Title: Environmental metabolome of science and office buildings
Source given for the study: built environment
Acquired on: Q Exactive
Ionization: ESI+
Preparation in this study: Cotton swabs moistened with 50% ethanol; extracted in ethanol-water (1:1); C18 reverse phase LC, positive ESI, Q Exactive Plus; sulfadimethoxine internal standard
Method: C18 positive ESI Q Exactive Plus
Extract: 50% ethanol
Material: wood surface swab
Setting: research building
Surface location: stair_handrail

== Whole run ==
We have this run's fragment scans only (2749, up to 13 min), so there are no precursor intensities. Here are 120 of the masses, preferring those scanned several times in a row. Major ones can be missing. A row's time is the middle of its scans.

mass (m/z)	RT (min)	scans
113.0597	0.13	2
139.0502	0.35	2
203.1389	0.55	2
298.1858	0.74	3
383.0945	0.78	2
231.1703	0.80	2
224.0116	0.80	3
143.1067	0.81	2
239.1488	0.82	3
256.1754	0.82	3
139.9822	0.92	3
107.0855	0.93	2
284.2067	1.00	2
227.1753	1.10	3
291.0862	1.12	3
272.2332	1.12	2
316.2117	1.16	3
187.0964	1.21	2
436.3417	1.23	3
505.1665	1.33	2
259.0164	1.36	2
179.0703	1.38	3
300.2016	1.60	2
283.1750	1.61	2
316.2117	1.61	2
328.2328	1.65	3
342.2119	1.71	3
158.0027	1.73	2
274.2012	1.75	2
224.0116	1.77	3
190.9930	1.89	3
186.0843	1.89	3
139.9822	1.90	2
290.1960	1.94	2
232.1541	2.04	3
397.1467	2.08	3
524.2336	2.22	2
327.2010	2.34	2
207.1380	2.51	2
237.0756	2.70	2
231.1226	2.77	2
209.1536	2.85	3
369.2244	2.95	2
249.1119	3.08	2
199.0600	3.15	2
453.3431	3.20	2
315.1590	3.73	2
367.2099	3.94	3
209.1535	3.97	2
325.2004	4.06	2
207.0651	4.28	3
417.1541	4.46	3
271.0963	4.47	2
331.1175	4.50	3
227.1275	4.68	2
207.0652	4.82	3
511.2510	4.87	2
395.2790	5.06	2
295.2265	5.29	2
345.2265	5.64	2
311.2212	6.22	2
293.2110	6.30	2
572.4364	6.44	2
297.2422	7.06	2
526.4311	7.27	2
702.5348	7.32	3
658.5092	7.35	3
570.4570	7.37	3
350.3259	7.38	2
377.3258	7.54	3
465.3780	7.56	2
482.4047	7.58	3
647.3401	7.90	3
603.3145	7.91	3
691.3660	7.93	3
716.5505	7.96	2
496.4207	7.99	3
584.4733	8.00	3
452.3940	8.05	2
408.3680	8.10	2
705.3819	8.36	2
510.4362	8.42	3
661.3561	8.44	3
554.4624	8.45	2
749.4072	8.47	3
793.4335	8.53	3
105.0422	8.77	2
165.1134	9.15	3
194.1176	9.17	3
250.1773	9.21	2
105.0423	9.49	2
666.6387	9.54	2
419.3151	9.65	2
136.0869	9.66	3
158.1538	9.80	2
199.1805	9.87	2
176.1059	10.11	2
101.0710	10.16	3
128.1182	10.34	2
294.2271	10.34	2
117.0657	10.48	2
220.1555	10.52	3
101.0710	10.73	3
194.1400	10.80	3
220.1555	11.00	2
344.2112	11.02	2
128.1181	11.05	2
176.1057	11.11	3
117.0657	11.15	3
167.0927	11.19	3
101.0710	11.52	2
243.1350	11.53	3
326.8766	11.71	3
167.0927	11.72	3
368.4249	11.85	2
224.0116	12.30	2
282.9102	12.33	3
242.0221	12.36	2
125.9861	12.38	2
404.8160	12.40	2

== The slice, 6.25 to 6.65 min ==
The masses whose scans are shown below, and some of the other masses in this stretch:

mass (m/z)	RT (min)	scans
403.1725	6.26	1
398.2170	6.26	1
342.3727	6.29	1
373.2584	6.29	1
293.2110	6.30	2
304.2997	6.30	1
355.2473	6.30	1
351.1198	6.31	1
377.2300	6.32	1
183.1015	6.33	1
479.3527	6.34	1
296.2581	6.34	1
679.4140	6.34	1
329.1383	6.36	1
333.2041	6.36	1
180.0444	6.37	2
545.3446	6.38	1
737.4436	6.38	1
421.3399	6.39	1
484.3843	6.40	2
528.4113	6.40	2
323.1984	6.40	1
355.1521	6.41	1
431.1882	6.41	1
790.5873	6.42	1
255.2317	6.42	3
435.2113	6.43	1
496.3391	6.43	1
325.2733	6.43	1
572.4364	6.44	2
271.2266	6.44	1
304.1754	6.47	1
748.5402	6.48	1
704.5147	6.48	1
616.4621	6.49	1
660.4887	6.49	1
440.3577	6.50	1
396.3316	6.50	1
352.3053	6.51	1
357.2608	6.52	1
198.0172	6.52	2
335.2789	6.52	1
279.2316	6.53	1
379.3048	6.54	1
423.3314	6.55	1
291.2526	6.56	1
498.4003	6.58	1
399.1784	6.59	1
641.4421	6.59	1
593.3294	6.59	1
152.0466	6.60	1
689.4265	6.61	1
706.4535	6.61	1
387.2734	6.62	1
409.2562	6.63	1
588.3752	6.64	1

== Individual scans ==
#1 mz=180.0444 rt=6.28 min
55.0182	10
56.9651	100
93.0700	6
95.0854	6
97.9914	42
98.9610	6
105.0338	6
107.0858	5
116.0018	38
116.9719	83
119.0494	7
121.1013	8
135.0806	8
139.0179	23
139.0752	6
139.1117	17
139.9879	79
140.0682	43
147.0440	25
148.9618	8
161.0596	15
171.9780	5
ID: Fragments with one fitting formula: 55.0182 C3H3O+.

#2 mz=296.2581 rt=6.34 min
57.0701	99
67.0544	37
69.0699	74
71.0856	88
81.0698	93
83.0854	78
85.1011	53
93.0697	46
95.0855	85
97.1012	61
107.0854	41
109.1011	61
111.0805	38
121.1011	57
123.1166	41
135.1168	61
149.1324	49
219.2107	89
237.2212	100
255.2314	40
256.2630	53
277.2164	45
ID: Best ion formula, uncertain: C18H34NO2+.
Peak formulas, by exact mass: 57.0701: C4H9+; 67.0544: C5H7+; 69.0699: C5H9+; 71.0856: C5H11+; 81.0698: C6H9+; 83.0854: C6H11+; 85.1011: C6H13+; 93.0697: C7H9+; 95.0855: C7H11+; 97.1012: C7H13+; 107.0854: C8H11+; 109.1011: C8H13+; 111.0805: C7H11O+; 121.1011: C9H13+; 123.1166: C9H15+; 135.1168: C10H15+; 149.1324: C11H17+; 219.2107: C16H27+ (loss of C2H7NO2); 237.2212: C16H29O+ (loss of C2H5NO); 255.2314: C16H31O2+ (loss of C2H3N)

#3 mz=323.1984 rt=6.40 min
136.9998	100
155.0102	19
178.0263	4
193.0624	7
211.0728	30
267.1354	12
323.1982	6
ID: Likely butyl 3-dibutoxyphosphorylpropanoate, CCCCOC(=O)CCP(=O)(OCCCC)OCCCC (C15H31O5P, [M+H]+). Likely class: Organic phosphonic acids and derivatives.
Peak formulas, by exact mass: 136.9998: C3H6O4P+; 155.0102: C3H8O5P+; 193.0624: C7H14O4P+; 211.0728: C7H16O5P+; 267.1354: C11H24O5P+ (loss of C4H8); 323.1982: C15H32O5P+ (precursor)
Structure candidates for C15H31O5P [M+H]+, most likely first: butyl 3-dibutoxyphosphorylpropanoate, CCCCOC(=O)CCP(=O)(OCCCC)OCCCC: 0.73; something else: 0.27

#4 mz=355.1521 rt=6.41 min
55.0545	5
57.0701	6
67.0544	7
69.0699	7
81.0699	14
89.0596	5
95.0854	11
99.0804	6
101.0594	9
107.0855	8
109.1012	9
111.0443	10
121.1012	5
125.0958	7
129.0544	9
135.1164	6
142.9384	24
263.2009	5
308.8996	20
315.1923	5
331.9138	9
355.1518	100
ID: Best ion formula, uncertain: C19H24NaO5+. This ion alone may not settle the call.
Peak formulas, by exact mass: 55.0545: C4H7+; 57.0701: C4H9+; 67.0544: C5H7+; 69.0699: C5H9+; 81.0699: C6H9+; 95.0854: C7H11+; 99.0804: C6H11O+; 101.0594: C5H9O2+; 107.0855: C8H11+; 109.1012: C8H13+; 111.0443: C6H7O2+; 121.1012: C9H13+; 125.0958: C8H13O+; 129.0544: C6H9O3+; 135.1164: C10H15+; 355.1518: C19H24NaO5+ (precursor)

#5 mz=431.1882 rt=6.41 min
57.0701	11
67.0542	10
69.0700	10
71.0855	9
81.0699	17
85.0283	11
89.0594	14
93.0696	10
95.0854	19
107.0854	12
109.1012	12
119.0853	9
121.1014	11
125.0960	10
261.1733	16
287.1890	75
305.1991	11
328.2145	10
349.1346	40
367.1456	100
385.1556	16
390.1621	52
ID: Fragments with one fitting formula: 125.0960 C8H13O+, 121.1014 C9H13+, 119.0853 C9H11+, 109.1012 C8H13+, 107.0854 C8H11+, 95.0854 C7H11+, 93.0696 C7H9+, 89.0594 C4H9O2+, 85.0283 C4H5O2+, 81.0699 C6H9+, 71.0855 C5H11+, 69.0700 C5H9+, 67.0542 C5H7+, 57.0701 C4H9+.

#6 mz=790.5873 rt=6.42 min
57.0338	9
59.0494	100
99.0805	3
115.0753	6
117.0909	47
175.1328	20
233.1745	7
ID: Likely CC(O)COC(C)COC(C)COC(C)COC(C)COC(C)COC(C)COC(C)COC(C)COC(C)COC(C)COC(C)COC(C)CO (C39H80O14, [M+NH4]+). Likely class: Organooxygen compounds.
Peak formulas, by exact mass: 57.0338: C3H5O+; 59.0494: C3H7O+; 115.0753: C6H11O2+; 117.0909: C6H13O2+; 175.1328: C9H19O3+; 233.1745: C12H25O4+
Structure candidates for C39H80O14 [M+NH4]+, most likely first: CC(O)COC(C)COC(C)COC(C)COC(C)COC(C)COC(C)COC(C)COC(C)COC(C)COC(C)COC(C)COC(C)CO: 0.77; something else: 0.23

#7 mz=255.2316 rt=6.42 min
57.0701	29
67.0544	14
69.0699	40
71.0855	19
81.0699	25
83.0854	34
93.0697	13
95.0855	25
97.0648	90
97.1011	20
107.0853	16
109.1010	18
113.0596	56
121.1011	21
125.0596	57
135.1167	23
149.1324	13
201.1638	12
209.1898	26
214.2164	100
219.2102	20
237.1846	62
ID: Composition C16H31O2+; not identified further.
Peak formulas, by exact mass: 57.0701: C4H9+; 67.0544: C5H7+; 69.0699: C5H9+; 71.0855: C5H11+; 81.0699: C6H9+; 83.0854: C6H11+; 93.0697: C7H9+; 95.0855: C7H11+; 97.0648: C6H9O+; 97.1011: C7H13+; 107.0853: C8H11+; 109.1010: C8H13+; 113.0596: C6H9O2+; 121.1011: C9H13+; 135.1167: C10H15+; 209.1898: C14H25O+ (loss of C2H6O); 219.2102: C16H27+ (loss of 2 H2O)

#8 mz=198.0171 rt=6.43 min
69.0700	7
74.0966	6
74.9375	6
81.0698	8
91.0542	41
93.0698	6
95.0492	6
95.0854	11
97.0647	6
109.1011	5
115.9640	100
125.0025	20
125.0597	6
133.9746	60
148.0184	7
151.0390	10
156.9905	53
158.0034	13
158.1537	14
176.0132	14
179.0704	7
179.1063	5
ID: Not annotated.

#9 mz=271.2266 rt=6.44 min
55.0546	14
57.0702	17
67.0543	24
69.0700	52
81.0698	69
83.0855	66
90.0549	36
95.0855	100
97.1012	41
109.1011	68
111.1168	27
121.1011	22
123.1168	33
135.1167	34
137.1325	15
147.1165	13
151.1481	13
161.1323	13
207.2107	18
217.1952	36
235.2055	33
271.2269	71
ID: C16H31O3+; most likely C16H30O3 as [M+H]+. No structure assigned.
Peak formulas, by exact mass: 55.0546: C4H7+; 57.0702: C4H9+; 67.0543: C5H7+; 69.0700: C5H9+; 81.0698: C6H9+; 83.0855: C6H11+; 95.0855: C7H11+; 97.1012: C7H13+; 109.1011: C8H13+; 111.1168: C8H15+; 121.1011: C9H13+; 123.1168: C9H15+; 135.1167: C10H15+; 137.1325: C10H17+; 147.1165: C11H15+; 151.1481: C11H19+; 207.2107: C15H27+ (loss of CH2O2 + H2O); 217.1952: C16H25+ (loss of 3 H2O); 235.2055: C16H27O+ (loss of 2 H2O); 271.2269: C16H31O3+ (precursor)

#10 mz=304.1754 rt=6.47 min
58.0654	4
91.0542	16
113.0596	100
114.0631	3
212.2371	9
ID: Tentatively C=C(C)C(=O)OCCOCCOCCOC(=O)C(=C)C or a related isomer (C14H22O6, [M+NH4]+). Likely class: Carboxylic acids and derivatives.
Peak formulas, by exact mass: 91.0542: C7H7+; 113.0596: C6H9O2+
Structure candidates for C14H22O6 [M+NH4]+, most likely first: C=C(C)C(=O)OCCOCCOCCOC(=O)C(=C)C: 0.47; something else: 0.53

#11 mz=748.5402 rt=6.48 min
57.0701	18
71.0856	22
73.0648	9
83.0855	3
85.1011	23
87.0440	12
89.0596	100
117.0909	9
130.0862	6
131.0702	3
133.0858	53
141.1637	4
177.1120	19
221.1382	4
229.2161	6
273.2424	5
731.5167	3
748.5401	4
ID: Tentatively CCCCCCCCCCOCCOCCOCCOCCOCCOCCOCCOCCOCCOCCOCCOCCOCCO or a related isomer (C36H74O14, [M+NH4]+). Likely class: Organooxygen compounds.
Peak formulas, by exact mass: 57.0701: C4H9+; 71.0856: C5H11+; 73.0648: C4H9O+; 85.1011: C6H13+; 87.0440: C4H7O2+; 89.0596: C4H9O2+; 117.0909: C6H13O2+; 133.0858: C6H13O3+; 177.1120: C8H17O4+; 221.1382: C10H21O5+; 229.2161: C14H29O2+; 273.2424: C16H33O3+; 748.5401: C36H78NO14+ (precursor)

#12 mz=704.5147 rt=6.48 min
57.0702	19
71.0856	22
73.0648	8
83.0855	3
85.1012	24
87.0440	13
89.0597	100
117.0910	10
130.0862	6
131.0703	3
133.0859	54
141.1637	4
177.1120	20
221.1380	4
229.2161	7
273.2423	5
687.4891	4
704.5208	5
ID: Tentatively CCCCCCCCCCOCCOCCOCCOCCOCCOCCOCCOCCOCCOCCOCCOCCO or a related isomer (C34H70O13, [M+NH4]+). Likely class: Organooxygen compounds.
Peak formulas, by exact mass: 57.0702: C4H9+; 71.0856: C5H11+; 73.0648: C4H9O+; 85.1012: C6H13+; 87.0440: C4H7O2+; 89.0597: C4H9O2+; 117.0910: C6H13O2+; 133.0859: C6H13O3+; 177.1120: C8H17O4+; 221.1380: C10H21O5+; 229.2161: C14H29O2+; 273.2423: C16H33O3+; 687.4891: C34H71O13+ (loss of NH3); 704.5208: C34H74NO13+ (precursor)

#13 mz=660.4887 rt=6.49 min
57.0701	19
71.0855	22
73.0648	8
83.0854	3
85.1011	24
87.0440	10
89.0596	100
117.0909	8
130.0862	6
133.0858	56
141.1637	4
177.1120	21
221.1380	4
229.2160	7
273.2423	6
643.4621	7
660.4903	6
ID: Tentatively CCCCCCCCCCOCCOCCOCCOCCOCCOCCOCCOCCOCCOCCOCCO or a related isomer (C32H66O12, [M+NH4]+). Likely class: Organooxygen compounds.
Peak formulas, by exact mass: 57.0701: C4H9+; 71.0855: C5H11+; 73.0648: C4H9O+; 85.1011: C6H13+; 87.0440: C4H7O2+; 89.0596: C4H9O2+; 117.0909: C6H13O2+; 133.0858: C6H13O3+; 177.1120: C8H17O4+; 221.1380: C10H21O5+; 229.2160: C14H29O2+; 273.2423: C16H33O3+; 643.4621: C32H67O12+ (loss of NH3); 660.4903: C32H70NO12+ (precursor)

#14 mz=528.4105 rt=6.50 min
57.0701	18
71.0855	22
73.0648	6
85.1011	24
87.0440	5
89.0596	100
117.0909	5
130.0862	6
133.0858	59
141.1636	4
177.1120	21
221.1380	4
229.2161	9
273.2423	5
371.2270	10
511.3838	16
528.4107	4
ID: [M+NH4]+ of C26H54O9; probably CCCCCCCCCCOCCOCCOCCOCCOCCOCCOCCOCCO or a near isomer. Likely class: Organooxygen compounds.
Peak formulas, by exact mass: 57.0701: C4H9+; 71.0855: C5H11+; 73.0648: C4H9O+; 85.1011: C6H13+; 87.0440: C4H7O2+; 89.0596: C4H9O2+; 117.0909: C6H13O2+; 133.0858: C6H13O3+; 141.1636: C10H21+; 177.1120: C8H17O4+; 229.2161: C14H29O2+; 273.2423: C16H33O3+; 371.2270: C16H35O9+; 511.3838: C26H55O9+ (loss of NH3); 528.4107: C26H58NO9+ (precursor)

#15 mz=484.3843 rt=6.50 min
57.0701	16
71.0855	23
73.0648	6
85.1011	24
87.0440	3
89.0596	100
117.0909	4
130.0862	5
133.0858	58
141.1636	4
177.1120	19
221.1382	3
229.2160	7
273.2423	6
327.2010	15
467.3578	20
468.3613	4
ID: Tentatively CCCCCCCCCCOCCOCCOCCOCCOCCOCCOCCO or a related isomer (C24H50O8, [M+NH4]+). Likely class: Organooxygen compounds.
Peak formulas, by exact mass: 57.0701: C4H9+; 71.0855: C5H11+; 73.0648: C4H9O+; 85.1011: C6H13+; 89.0596: C4H9O2+; 117.0909: C6H13O2+; 133.0858: C6H13O3+; 177.1120: C8H17O4+; 229.2160: C14H29O2+; 327.2010: C14H31O8+; 467.3578: C24H51O8+ (loss of NH3)

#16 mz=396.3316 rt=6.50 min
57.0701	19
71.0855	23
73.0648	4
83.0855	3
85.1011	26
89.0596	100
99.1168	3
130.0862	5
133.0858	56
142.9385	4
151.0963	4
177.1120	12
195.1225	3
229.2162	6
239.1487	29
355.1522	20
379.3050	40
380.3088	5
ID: Tentatively 2-[2-[2-[2-(2-decoxyethoxy)ethoxy]ethoxy]ethoxy]ethanol, CCCCCCCCCCOCCOCCOCCOCCOCCO or a related isomer (C20H42O6, [M+NH4]+). Likely class: Organooxygen compounds.
Peak formulas, by exact mass: 57.0701: C4H9+; 71.0855: C5H11+; 85.1011: C6H13+; 89.0596: C4H9O2+; 133.0858: C6H13O3+; 151.0963: C6H15O4+; 177.1120: C8H17O4+; 239.1487: C10H23O6+; 379.3050: C20H43O6+ (loss of NH3)

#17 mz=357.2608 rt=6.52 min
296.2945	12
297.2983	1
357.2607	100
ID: Best ion formula, uncertain: C18H38NaO5+. This scan alone may not settle the call.

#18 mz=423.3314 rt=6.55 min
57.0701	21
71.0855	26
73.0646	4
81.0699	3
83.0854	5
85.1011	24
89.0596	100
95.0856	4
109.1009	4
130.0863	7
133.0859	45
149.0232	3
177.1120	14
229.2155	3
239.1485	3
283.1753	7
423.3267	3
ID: Tentatively CCCCCCCCCCOCCOCCOCCOCCOCCOCCO or a related isomer (C22H46O7, [M+H]+). Likely class: Organooxygen compounds.
Peak formulas, by exact mass: 57.0701: C4H9+; 71.0855: C5H11+; 73.0646: C4H9O+; 83.0854: C6H11+; 85.1011: C6H13+; 89.0596: C4H9O2+; 133.0859: C6H13O3+; 177.1120: C8H17O4+; 283.1753: C12H27O7+; 423.3267: C22H47O7+ (precursor)

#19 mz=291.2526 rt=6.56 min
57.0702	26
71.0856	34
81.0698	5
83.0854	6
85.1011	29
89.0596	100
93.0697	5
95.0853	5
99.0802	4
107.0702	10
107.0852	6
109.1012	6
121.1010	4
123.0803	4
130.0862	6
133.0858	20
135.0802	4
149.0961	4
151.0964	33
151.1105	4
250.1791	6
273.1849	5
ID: Tentatively 2-[2-(2-decoxyethoxy)ethoxy]ethanol, CCCCCCCCCCOCCOCCOCCO or a related isomer (C16H34O4, [M+H]+). Likely class: Organooxygen compounds.
Peak formulas, by exact mass: 57.0702: C4H9+; 71.0856: C5H11+; 81.0698: C6H9+; 83.0854: C6H11+; 85.1011: C6H13+; 93.0697: C7H9+; 95.0853: C7H11+; 99.0802: C6H11O+; 107.0702: C4H11O3+; 107.0852: C8H11+; 109.1012: C8H13+; 121.1010: C9H13+; 123.0803: C8H11O+; 151.0964: C6H15O4+

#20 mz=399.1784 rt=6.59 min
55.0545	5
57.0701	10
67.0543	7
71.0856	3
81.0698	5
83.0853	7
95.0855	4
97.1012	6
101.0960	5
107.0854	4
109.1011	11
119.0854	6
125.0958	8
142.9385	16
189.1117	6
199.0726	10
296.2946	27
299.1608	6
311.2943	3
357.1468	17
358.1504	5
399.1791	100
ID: Fragments with one fitting formula: 125.0958 C8H13O+, 119.0854 C9H11+, 109.1011 C8H13+, 107.0854 C8H11+, 101.0960 C6H13O+, 97.1012 C7H13+, 95.0855 C7H11+, 83.0853 C6H11+, 81.0698 C6H9+, 71.0856 C5H11+, 67.0543 C5H7+, 57.0701 C4H9+, 55.0545 C4H7+.

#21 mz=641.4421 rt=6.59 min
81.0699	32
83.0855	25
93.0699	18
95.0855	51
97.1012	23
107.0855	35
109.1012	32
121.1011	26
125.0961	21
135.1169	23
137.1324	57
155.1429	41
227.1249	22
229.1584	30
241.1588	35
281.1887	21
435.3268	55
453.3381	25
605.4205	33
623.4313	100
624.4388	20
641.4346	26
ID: Best ion formula, uncertain: C39H61O7+. This ion alone may not settle the call.
Peak formulas, by exact mass: 81.0699: C6H9+; 83.0855: C6H11+; 93.0699: C7H9+; 95.0855: C7H11+; 97.1012: C7H13+; 107.0855: C8H11+; 109.1012: C8H13+; 121.1011: C9H13+; 125.0961: C8H13O+; 135.1169: C10H15+; 137.1324: C10H17+; 155.1429: C10H19O+; 229.1584: C16H21O+; 241.1588: C17H21O+; 435.3268: C30H43O2+; 605.4205: C39H57O5+ (loss of 2 H2O); 623.4313: C39H59O6+ (loss of H2O); 624.4388: C39H60O6+•; 641.4346: C39H61O7+ (precursor)

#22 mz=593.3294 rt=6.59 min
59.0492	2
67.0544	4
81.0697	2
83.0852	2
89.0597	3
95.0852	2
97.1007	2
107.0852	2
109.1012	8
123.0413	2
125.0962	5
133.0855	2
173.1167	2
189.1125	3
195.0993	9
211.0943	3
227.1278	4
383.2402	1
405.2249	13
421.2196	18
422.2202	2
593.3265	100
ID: Best ion formula, uncertain: C30H50NaO10+.
Peak formulas, by exact mass: 59.0492: C3H7O+; 67.0544: C5H7+; 81.0697: C6H9+; 83.0852: C6H11+; 89.0597: C4H9O2+; 95.0852: C7H11+; 97.1007: C7H13+; 107.0852: C8H11+; 109.1012: C8H13+; 123.0413: C5H8NaO2+; 125.0962: C8H13O+; 133.0855: C6H13O3+; 173.1167: C9H17O3+; 189.1125: C9H17O4+; 195.0993: C9H16NaO3+; 211.0943: C9H16NaO4+; 227.1278: C12H19O4+; 383.2402: C19H36NaO6+; 405.2249: C21H34NaO6+; 421.2196: C21H34NaO7+; 593.3265: C30H50NaO10+ (precursor)

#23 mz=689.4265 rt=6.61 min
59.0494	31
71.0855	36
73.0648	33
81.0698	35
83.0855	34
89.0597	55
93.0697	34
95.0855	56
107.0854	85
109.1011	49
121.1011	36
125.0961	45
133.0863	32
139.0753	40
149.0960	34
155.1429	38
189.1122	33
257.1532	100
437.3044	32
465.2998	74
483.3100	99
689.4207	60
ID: Ranked ion formulas (unconfirmed): C39H61O10+, score 0.66. The first would be C39H60O10 as [M+H]+. Under C39H61O10+: peaks explained: 483.3100 C30H43O5+, 465.2998 C30H41O4+, 437.3044 C29H41O3+, 257.1532 C17H21O2+, 189.1122 C9H17O4+, 155.1429 C10H19O+, 149.0960 C10H13O+, 139.0753 C8H11O2+, 125.0961 C8H13O+, 121.1011 C9H13+, 109.1011 C8H13+, 107.0854 C8H11+, 95.0855 C7H11+, 93.0697 C7H9+, 83.0855 C6H11+, 81.0698 C6H9+, 73.0648 C4H9O+, 71.0855 C5H11+, 59.0494 C3H7O+.

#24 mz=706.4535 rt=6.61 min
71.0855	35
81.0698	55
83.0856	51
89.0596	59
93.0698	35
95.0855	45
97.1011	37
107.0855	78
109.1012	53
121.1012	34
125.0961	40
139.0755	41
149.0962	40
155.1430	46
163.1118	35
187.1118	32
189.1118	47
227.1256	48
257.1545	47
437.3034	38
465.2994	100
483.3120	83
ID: Fragments with one fitting formula: 163.1118 C11H15O+, 155.1430 C10H19O+, 149.0962 C10H13O+, 139.0755 C8H11O2+, 125.0961 C8H13O+, 121.1012 C9H13+, 109.1012 C8H13+, 107.0855 C8H11+, 97.1011 C7H13+, 95.0855 C7H11+, 93.0698 C7H9+, 89.0596 C4H9O2+, 83.0856 C6H11+, 81.0698 C6H9+, 71.0855 C5H11+.

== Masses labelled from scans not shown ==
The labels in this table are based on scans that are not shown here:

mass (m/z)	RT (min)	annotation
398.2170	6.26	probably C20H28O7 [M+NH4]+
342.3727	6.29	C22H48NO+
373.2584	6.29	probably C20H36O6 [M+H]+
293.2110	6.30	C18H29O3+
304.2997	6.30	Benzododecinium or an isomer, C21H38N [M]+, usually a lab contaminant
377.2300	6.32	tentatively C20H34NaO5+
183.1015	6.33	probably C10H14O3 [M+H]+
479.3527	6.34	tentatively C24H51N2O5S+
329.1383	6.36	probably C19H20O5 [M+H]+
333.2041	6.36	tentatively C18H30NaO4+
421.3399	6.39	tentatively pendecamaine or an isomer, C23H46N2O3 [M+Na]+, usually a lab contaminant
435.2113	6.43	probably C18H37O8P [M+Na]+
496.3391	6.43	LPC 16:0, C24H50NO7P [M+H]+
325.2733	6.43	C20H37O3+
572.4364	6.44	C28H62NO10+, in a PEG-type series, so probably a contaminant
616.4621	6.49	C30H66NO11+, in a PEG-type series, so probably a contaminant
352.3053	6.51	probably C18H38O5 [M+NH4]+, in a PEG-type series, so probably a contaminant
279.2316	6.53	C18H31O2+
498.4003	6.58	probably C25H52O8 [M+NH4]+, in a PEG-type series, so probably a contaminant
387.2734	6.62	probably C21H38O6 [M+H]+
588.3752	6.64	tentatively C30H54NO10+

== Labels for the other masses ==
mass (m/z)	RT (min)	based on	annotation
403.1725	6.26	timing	probably [M+Na]+ of the molecule that gives 398.2170 (C20H28O7)
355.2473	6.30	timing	probably [M+H-H2O]+ of the molecule that gives 373.2584 (C20H36O6)
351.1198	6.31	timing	probably [M+Na]+ of the molecule that gives 329.1383 (C19H20O5)
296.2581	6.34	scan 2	tentatively C18H34NO2+
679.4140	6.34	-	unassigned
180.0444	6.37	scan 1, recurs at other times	unassigned (perhaps background, or a peak's tail)
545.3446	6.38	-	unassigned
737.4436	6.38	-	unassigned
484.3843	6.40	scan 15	tentatively CCCCCCCCCCOCCOCCOCCOCCOCCOCCOCCO or an isomer, C24H50O8 [M+NH4]+, usually a lab contaminant
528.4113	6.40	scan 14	likely CCCCCCCCCCOCCOCCOCCOCCOCCOCCOCCOCCO or an isomer, C26H54O9 [M+NH4]+, usually a lab contaminant
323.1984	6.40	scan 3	likely butyl 3-dibutoxyphosphorylpropanoate, C15H31O5P [M+H]+, usually a lab contaminant
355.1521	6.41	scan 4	tentatively C19H24NaO5+
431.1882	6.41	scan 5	unassigned
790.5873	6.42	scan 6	likely CC(O)COC(C)COC(C)COC(C)COC(C)COC(C)COC(C)COC(C)COC(C)COC(C)COC(C)COC(C)COC(C)CO, C39H80O14 [M+NH4]+, usually a lab contaminant
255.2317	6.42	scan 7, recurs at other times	C16H31O2+ (perhaps background, or a peak's tail)
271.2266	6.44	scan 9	probably C16H30O3 [M+H]+
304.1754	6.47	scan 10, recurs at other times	tentatively C=C(C)C(=O)OCCOCCOCCOC(=O)C(=C)C or an isomer, C14H22O6 [M+NH4]+, usually a lab contaminant (perhaps background, or a peak's tail)
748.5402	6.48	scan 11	tentatively CCCCCCCCCCOCCOCCOCCOCCOCCOCCOCCOCCOCCOCCOCCOCCOCCO or an isomer, C36H74O14 [M+NH4]+, usually a lab contaminant
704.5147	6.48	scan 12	tentatively CCCCCCCCCCOCCOCCOCCOCCOCCOCCOCCOCCOCCOCCOCCOCCO or an isomer, C34H70O13 [M+NH4]+, usually a lab contaminant
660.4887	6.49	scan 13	tentatively CCCCCCCCCCOCCOCCOCCOCCOCCOCCOCCOCCOCCOCCOCCO or an isomer, C32H66O12 [M+NH4]+, usually a lab contaminant
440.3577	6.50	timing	probably [M+NH4]+ of the molecule that gives 423.3314 (tentatively CCCCCCCCCCOCCOCCOCCOCCOCCOCCO or an isomer), usually a lab contaminant
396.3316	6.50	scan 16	tentatively 2-[2-[2-[2-(2-decoxyethoxy)ethoxy]ethoxy]ethoxy]ethanol or an isomer, C20H42O6 [M+NH4]+, usually a lab contaminant
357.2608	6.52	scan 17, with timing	probably [M+Na]+ of the molecule that gives 352.3053 (C18H38O5), in a PEG-type series, so probably a contaminant
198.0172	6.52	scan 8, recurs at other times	unassigned (perhaps background, or a peak's tail)
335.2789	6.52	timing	probably [M+H]+ of the molecule that gives 352.3053 (C18H38O5), in a PEG-type series, so probably a contaminant
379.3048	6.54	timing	probably [M+H]+ of the molecule that gives 396.3316 (C20H42O6), usually a lab contaminant
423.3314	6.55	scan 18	tentatively CCCCCCCCCCOCCOCCOCCOCCOCCOCCO or an isomer, C22H46O7 [M+H]+, usually a lab contaminant
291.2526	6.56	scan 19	tentatively 2-[2-(2-decoxyethoxy)ethoxy]ethanol or an isomer, C16H34O4 [M+H]+, usually a lab contaminant
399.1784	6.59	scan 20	unassigned
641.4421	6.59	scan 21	tentatively C39H61O7+
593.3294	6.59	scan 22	tentatively C30H50NaO10+
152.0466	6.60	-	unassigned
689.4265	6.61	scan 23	unassigned
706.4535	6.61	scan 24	unassigned
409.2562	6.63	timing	probably [M+Na]+ of the molecule that gives 387.2734 (C21H38O6)

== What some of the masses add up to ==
- At 6.26 min, 2 masses probably come from one molecule, C20H28O7: 398.2170 [M+NH4]+ and 403.1725 [M+Na]+.
- At 6.29 min, 2 masses probably come from one molecule, C20H36O6: 373.2584 [M+H]+ and 355.2473 [M+H-H2O]+.
- At 6.36 min, 2 masses probably come from one molecule, C19H20O5: 329.1383 [M+H]+ and 351.1198 [M+Na]+.
- At 6.50 min, 2 masses probably come from one molecule, tentatively 2-[2-[2-[2-(2-decoxyethoxy)ethoxy]ethoxy]ethoxy]ethanol or an isomer (C20H42O6), usually a lab contaminant: 396.3316 [M+NH4]+ and 379.3048 [M+H]+.
- At 6.51 min, 3 masses probably come from one molecule, C18H38O5, in a PEG-type series, so probably a contaminant: 352.3053 [M+NH4]+, 335.2789 [M+H]+ and 357.2608 [M+Na]+.
- At 6.55 min, 2 masses probably come from one molecule, tentatively CCCCCCCCCCOCCOCCOCCOCCOCCOCCO or an isomer (C22H46O7), usually a lab contaminant: 423.3314 [M+H]+ and 440.3577 [M+NH4]+.
- At 6.62 min, 2 masses probably come from one molecule, C21H38O6: 387.2734 [M+H]+ and 409.2562 [M+Na]+.